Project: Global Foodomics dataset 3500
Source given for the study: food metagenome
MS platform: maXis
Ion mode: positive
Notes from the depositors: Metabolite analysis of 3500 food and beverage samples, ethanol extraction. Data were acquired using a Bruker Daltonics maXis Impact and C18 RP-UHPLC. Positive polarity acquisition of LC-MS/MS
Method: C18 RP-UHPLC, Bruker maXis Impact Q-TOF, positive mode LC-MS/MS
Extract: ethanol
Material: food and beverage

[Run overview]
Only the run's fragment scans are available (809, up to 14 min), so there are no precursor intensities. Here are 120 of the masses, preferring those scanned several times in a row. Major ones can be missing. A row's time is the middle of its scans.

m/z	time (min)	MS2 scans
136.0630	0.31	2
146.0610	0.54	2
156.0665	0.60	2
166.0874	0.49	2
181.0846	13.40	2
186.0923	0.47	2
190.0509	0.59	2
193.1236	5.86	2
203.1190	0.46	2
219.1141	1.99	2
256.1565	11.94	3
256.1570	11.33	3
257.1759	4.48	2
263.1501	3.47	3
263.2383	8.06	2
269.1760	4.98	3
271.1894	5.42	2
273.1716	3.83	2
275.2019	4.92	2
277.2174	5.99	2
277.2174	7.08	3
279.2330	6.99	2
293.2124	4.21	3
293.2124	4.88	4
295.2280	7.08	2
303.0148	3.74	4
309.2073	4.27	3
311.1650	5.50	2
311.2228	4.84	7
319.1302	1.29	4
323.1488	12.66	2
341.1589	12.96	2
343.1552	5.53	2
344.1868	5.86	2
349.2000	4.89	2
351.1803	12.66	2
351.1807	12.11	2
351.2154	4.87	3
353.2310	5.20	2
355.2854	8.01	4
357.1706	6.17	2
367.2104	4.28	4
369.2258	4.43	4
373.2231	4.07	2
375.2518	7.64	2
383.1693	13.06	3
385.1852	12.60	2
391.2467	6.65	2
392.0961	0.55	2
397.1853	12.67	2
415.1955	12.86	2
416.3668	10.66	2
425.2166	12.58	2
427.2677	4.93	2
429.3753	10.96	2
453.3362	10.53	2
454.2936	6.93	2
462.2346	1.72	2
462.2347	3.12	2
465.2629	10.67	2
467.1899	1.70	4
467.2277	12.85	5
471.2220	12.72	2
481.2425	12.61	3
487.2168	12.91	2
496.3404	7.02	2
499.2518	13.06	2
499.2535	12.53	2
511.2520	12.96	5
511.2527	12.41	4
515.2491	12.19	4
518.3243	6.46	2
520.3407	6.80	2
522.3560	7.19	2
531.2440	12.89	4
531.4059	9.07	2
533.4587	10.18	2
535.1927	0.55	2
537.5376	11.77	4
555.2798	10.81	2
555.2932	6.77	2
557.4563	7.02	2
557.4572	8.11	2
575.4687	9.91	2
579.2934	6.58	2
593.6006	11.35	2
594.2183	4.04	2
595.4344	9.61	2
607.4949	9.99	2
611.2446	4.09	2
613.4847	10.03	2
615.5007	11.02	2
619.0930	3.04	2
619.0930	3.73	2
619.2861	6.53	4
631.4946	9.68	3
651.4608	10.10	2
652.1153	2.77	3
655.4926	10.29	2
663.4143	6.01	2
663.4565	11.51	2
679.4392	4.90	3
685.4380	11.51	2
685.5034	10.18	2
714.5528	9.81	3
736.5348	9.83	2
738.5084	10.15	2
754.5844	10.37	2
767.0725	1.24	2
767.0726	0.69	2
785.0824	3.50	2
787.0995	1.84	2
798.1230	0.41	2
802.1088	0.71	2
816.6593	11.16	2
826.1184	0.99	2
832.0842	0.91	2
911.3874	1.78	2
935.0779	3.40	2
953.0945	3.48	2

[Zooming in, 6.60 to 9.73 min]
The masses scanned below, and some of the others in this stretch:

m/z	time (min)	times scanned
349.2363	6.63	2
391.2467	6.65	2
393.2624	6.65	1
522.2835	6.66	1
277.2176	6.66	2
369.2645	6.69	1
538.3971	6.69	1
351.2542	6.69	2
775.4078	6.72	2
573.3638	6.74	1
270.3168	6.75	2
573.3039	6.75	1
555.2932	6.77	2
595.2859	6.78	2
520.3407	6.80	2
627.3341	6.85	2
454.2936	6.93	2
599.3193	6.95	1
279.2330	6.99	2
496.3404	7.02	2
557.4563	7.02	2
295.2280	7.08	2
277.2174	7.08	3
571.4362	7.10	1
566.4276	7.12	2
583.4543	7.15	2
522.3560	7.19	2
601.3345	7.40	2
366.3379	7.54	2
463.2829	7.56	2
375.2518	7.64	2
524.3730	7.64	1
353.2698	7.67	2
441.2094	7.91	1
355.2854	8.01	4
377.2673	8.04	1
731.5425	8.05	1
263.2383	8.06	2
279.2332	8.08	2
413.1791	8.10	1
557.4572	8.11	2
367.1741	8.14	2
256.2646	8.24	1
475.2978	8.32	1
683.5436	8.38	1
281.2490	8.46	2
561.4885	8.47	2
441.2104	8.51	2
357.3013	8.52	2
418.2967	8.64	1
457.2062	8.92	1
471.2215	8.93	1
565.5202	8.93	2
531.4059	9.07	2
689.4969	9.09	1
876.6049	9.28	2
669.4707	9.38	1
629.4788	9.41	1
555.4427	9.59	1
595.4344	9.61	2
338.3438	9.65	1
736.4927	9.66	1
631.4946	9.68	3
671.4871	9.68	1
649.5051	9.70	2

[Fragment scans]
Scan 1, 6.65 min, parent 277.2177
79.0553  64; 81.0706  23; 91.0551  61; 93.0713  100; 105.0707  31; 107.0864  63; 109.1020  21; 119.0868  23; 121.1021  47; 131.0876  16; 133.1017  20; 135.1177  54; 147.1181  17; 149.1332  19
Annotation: The ion is C18H29O2+. Confidence 1.00.

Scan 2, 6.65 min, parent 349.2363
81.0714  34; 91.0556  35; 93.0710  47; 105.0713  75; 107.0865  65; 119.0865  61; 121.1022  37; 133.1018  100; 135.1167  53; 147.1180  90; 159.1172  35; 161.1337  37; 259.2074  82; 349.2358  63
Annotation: Candidate ion formulas, none certain: C19H34NaO4+ 0.11. Fragments with one fitting formula: 147.1180 C11H15+, 133.1018 C10H13+, 119.0865 C9H11+, 107.0865 C8H11+, 105.0713 C8H9+.

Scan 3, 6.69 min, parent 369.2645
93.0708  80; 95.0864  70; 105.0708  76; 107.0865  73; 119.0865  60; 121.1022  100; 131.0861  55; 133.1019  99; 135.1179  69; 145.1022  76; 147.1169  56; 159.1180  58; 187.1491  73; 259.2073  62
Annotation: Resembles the [M+H]+ spectrum of MG 18:3 (m/z 353.2686); the precursor differs by +O. Likely C21H36O5, observed as [M+H]+. The scaffold is a hypothesis.

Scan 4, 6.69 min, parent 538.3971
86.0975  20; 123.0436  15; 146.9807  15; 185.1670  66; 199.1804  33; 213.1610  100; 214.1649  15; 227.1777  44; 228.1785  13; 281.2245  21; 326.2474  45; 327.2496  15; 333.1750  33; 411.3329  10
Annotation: Fragments with one fitting formula: 86.0975 C5H12N+. Possible markers: 86.0975 (leucine or isoleucine immonium).

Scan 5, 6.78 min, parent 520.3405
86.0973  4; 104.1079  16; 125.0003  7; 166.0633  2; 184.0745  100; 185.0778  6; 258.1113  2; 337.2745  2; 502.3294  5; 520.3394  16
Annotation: LPC 18:2, C26H50NO7P, [M+H]+; lysophosphatidylcholine by its class-specific fragments. Double-bond position and branching are not determined.

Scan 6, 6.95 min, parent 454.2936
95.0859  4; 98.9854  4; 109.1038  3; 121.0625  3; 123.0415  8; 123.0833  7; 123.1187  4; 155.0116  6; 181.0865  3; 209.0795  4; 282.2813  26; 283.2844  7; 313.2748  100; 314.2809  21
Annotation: Fragments are those of a lysophosphatidylethanolamine. Mass fits LPE 16:0, C21H44NO7P, as [M+H]+. The spectrum gives chain length, not branching or attachment site.

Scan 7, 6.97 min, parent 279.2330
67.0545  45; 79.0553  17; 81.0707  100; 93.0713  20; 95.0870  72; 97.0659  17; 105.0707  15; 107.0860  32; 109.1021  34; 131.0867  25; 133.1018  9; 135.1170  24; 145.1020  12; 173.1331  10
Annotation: The ion is C18H31O2+. Confidence 1.00. Class: Fatty Acyls.

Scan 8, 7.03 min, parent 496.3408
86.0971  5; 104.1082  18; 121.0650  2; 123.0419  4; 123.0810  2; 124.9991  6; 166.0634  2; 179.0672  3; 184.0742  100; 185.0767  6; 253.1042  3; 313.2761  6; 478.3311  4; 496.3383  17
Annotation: Fragments are those of a lysophosphatidylcholine. Mass fits LPC 16:0, C24H50NO7P, as [M+H]+. Branching and the place of the chain on the backbone are not determined.

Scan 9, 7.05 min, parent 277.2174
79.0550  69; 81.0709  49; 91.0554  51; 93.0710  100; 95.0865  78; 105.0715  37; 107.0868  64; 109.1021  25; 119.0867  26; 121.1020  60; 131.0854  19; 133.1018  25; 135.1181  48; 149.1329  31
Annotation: The ion is C18H29O2+. Confidence 1.00.

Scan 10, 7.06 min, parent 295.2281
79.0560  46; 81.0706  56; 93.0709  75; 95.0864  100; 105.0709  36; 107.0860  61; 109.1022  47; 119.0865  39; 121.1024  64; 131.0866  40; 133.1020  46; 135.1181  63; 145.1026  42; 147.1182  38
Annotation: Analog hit: FA 18:3 | [M+H-H2O]+ | delta +34.0055 | +H2O2. Ion formula C18H31O3+. Most simply two hydroxyls across a double bond, position undetermined. The link is tentative.

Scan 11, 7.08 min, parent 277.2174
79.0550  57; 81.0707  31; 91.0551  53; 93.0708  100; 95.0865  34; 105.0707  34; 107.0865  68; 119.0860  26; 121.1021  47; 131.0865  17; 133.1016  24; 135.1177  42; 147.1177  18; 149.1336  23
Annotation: The ion is C18H29O2+. Confidence 1.00.

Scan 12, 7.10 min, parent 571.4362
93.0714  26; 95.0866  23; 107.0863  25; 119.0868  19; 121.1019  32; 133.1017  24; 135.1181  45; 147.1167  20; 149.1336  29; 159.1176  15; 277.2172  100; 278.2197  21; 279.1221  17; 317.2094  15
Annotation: Fragments with one fitting formula: 149.1336 C11H17+, 135.1181 C10H15+, 121.1019 C9H13+, 107.0863 C8H11+, 93.0714 C7H9+.

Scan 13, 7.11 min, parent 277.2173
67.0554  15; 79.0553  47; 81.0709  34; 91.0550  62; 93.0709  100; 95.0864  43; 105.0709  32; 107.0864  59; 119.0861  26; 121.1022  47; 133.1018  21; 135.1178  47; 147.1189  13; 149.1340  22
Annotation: The ion is C18H29O2+. Confidence 1.00. Class: Fatty Acyls.

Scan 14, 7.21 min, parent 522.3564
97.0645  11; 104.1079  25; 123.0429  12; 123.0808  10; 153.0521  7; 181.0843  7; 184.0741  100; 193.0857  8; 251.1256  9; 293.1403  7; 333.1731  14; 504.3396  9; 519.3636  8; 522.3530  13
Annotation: Lipid: LPC 18:1 (C26H52NO7P, [M+H]+). Double-bond position and branching are not determined.

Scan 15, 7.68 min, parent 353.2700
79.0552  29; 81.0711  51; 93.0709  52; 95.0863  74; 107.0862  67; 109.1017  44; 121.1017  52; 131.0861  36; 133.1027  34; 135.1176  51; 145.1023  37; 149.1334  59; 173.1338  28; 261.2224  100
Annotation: [M+H]+ of MG 18:3, C21H36O4. Confidence 0.92.

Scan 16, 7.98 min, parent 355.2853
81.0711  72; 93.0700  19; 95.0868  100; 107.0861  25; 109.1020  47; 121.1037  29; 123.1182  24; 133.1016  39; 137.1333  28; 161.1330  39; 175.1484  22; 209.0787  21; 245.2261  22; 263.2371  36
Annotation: Likely formula C21H38O4 ([M+H]+, ion C21H39O4+). Confidence 0.98.

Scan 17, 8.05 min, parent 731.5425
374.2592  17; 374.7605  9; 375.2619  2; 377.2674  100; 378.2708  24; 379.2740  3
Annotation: Appears at about the same time as scan 16, and together they fit one molecule, C21H38O4, as [M+H]+ there and [2M+Na]+ here. So this ion is probably C42H76NaO8+.

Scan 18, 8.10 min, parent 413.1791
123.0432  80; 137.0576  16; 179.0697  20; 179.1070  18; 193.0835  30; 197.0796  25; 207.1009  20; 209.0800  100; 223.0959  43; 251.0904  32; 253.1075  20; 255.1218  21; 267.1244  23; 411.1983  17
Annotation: Likely formula C18H30O9 ([M+Na]+, ion C18H30NaO9+). Confidence 0.79.

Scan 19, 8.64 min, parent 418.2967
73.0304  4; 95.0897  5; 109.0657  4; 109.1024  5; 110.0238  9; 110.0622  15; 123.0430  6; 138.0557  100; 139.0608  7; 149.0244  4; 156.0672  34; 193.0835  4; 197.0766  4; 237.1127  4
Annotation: Ion formula probably C25H40NO4+. Confidence 0.77.

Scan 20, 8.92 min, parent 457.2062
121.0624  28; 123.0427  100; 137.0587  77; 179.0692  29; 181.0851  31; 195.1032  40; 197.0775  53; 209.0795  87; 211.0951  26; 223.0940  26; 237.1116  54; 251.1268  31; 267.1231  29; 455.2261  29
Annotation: Ion formula probably C20H34NaO10+. This spectrum alone may not be enough to confirm it. Confidence 0.65.

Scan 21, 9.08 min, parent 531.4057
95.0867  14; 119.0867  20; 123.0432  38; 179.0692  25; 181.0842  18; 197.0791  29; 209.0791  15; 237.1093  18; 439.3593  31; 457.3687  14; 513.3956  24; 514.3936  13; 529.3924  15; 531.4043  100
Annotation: Precursor loses H2O to 513.3956. Fragments with one fitting formula: 119.0867 C9H11+, 95.0867 C7H11+.

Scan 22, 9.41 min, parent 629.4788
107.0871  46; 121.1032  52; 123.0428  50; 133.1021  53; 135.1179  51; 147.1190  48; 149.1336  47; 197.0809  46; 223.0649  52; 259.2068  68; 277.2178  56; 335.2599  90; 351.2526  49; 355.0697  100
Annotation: Ion formula probably C39H65O6+. Confidence 0.52.

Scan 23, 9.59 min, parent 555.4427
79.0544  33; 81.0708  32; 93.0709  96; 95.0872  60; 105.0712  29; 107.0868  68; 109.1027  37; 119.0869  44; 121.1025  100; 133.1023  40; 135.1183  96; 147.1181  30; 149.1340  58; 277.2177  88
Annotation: Candidate ion formulas, none certain: C36H59O4+ 0.74. Fragments with one fitting formula: 135.1183 C10H15+, 121.1025 C9H13+, 107.0868 C8H11+, 95.0872 C7H11+, 93.0709 C7H9+.

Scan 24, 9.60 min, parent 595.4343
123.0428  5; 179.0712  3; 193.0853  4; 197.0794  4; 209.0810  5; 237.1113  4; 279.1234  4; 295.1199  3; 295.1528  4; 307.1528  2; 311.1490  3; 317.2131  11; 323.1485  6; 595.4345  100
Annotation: Ion formula probably C36H60NaO5+. This scan alone may not settle the call. Confidence 0.72.

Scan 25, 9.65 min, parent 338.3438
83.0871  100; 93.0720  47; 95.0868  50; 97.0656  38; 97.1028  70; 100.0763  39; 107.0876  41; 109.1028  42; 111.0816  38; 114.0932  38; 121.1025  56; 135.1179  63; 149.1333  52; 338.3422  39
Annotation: Likely formula C22H43NO ([M+H]+, ion C22H44NO+). Confidence 0.96. Class: Fatty Acyls.

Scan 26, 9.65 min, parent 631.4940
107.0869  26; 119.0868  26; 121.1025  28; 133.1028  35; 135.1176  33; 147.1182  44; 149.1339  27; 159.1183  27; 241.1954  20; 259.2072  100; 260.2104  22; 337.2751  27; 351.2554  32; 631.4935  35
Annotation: Ion formula probably C39H67O6+.

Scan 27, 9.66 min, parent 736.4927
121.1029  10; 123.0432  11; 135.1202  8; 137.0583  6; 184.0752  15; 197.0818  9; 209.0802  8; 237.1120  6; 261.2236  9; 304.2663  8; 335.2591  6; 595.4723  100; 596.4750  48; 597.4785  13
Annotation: The ion is C41H71NO8P+.

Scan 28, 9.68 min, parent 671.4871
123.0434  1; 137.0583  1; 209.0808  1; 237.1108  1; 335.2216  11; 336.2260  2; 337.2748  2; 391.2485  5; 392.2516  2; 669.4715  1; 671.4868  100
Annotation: Ion formula probably C39H68NaO7+.

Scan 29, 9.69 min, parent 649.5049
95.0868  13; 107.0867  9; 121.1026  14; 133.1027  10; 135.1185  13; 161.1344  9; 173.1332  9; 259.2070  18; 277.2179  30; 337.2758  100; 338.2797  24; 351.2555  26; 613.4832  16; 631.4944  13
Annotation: Ion formula probably C39H69O7+.

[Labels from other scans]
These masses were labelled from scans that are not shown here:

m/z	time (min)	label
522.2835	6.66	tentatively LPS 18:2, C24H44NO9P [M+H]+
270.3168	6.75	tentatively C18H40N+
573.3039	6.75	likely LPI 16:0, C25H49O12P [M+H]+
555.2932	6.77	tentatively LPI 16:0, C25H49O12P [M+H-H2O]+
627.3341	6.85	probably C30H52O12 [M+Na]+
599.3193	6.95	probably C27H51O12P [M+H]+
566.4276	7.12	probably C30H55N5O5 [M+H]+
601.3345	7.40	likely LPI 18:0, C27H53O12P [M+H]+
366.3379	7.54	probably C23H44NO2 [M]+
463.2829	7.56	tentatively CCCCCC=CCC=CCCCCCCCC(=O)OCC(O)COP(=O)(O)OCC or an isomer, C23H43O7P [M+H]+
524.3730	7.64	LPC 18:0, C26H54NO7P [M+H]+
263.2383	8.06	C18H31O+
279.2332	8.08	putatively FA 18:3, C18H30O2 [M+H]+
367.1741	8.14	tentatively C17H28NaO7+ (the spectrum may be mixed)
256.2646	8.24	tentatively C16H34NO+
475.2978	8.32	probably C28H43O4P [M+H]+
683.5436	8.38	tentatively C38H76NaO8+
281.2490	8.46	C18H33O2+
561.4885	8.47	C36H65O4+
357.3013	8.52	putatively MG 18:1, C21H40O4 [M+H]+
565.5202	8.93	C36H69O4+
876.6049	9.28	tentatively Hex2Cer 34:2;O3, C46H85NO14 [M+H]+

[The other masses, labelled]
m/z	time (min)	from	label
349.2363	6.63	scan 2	unknown
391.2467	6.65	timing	probably [M+Na]+ of the molecule that gives 369.2645 (C21H36O5)
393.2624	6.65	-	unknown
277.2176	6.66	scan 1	C18H29O2+
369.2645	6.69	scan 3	probably C21H36O5 [M+H]+
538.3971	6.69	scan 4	unknown
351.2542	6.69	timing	probably [M+H-H2O]+ of the molecule that gives 369.2645 (C21H36O5)
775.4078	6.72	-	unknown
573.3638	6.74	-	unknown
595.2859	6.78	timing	probably [M+Na]+ of the molecule that gives 573.3039 (likely LPI 16:0)
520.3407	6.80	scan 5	LPC 18:2, C26H50NO7P [M+H]+
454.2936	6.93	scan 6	LPE 16:0, C21H44NO7P [M+H]+
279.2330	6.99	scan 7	C18H31O2+
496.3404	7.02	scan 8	LPC 16:0, C24H50NO7P [M+H]+
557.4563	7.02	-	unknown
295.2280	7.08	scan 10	C18H31O3+
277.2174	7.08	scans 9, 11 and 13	C18H29O2+
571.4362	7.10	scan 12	unknown
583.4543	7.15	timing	probably [M+NH4]+ of the molecule that gives 566.4276 (C30H55N5O5)
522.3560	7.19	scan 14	LPC 18:1, C26H52NO7P [M+H]+
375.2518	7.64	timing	probably [M+Na]+ of the molecule that gives 353.2698 (MG 18:3)
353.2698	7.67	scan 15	MG 18:3, C21H36O4 [M+H]+
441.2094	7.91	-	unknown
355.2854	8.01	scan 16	probably C21H38O4 [M+H]+
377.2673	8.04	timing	probably [M+Na]+ of the molecule that gives 355.2854 (C21H38O4)
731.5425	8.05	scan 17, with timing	probably [2M+Na]+ of the molecule that gives 355.2854 (C21H38O4)
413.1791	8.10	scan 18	probably C18H30O9 [M+Na]+
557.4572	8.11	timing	probably [2M+H]+ of the molecule that gives 279.2332 (putatively FA 18:3)
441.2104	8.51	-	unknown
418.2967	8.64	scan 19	tentatively C25H40NO4+
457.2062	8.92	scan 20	tentatively C20H34NaO10+
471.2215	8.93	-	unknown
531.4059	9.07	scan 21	unknown
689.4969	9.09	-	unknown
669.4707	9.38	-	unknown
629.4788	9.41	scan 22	tentatively C39H65O6+
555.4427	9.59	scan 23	unknown
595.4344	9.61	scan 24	tentatively C36H60NaO5+
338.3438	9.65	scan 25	probably C22H43NO [M+H]+
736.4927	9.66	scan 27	probably C41H71NO8P+
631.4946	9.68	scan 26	tentatively C39H67O6+
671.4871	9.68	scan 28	tentatively C39H68NaO7+
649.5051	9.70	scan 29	tentatively C39H69O7+

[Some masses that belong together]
- At 6.69 min, 3 masses probably come from one molecule, C21H36O5: 369.2645 [M+H]+, 391.2467 [M+Na]+ and 351.2542 [M+H-H2O]+.
- At 6.75 min, 2 masses probably come from one molecule, likely LPI 16:0 (C25H49O12P): 573.3039 [M+H]+ and 595.2859 [M+Na]+.
- At 7.12 min, 2 masses probably come from one molecule, C30H55N5O5: 566.4276 [M+H]+ and 583.4543 [M+NH4]+.
- At 7.67 min, 2 masses probably come from one molecule, MG 18:3 (C21H36O4): 353.2698 [M+H]+ and 375.2518 [M+Na]+.
- At 8.01 min, 3 masses probably come from one molecule, C21H38O4: 355.2854 [M+H]+, 377.2673 [M+Na]+ and 731.5425 [2M+Na]+.
- At 8.08 min, 2 masses probably come from one molecule, putatively FA 18:3 (C18H30O2): 279.2332 [M+H]+ and 557.4572 [2M+H]+.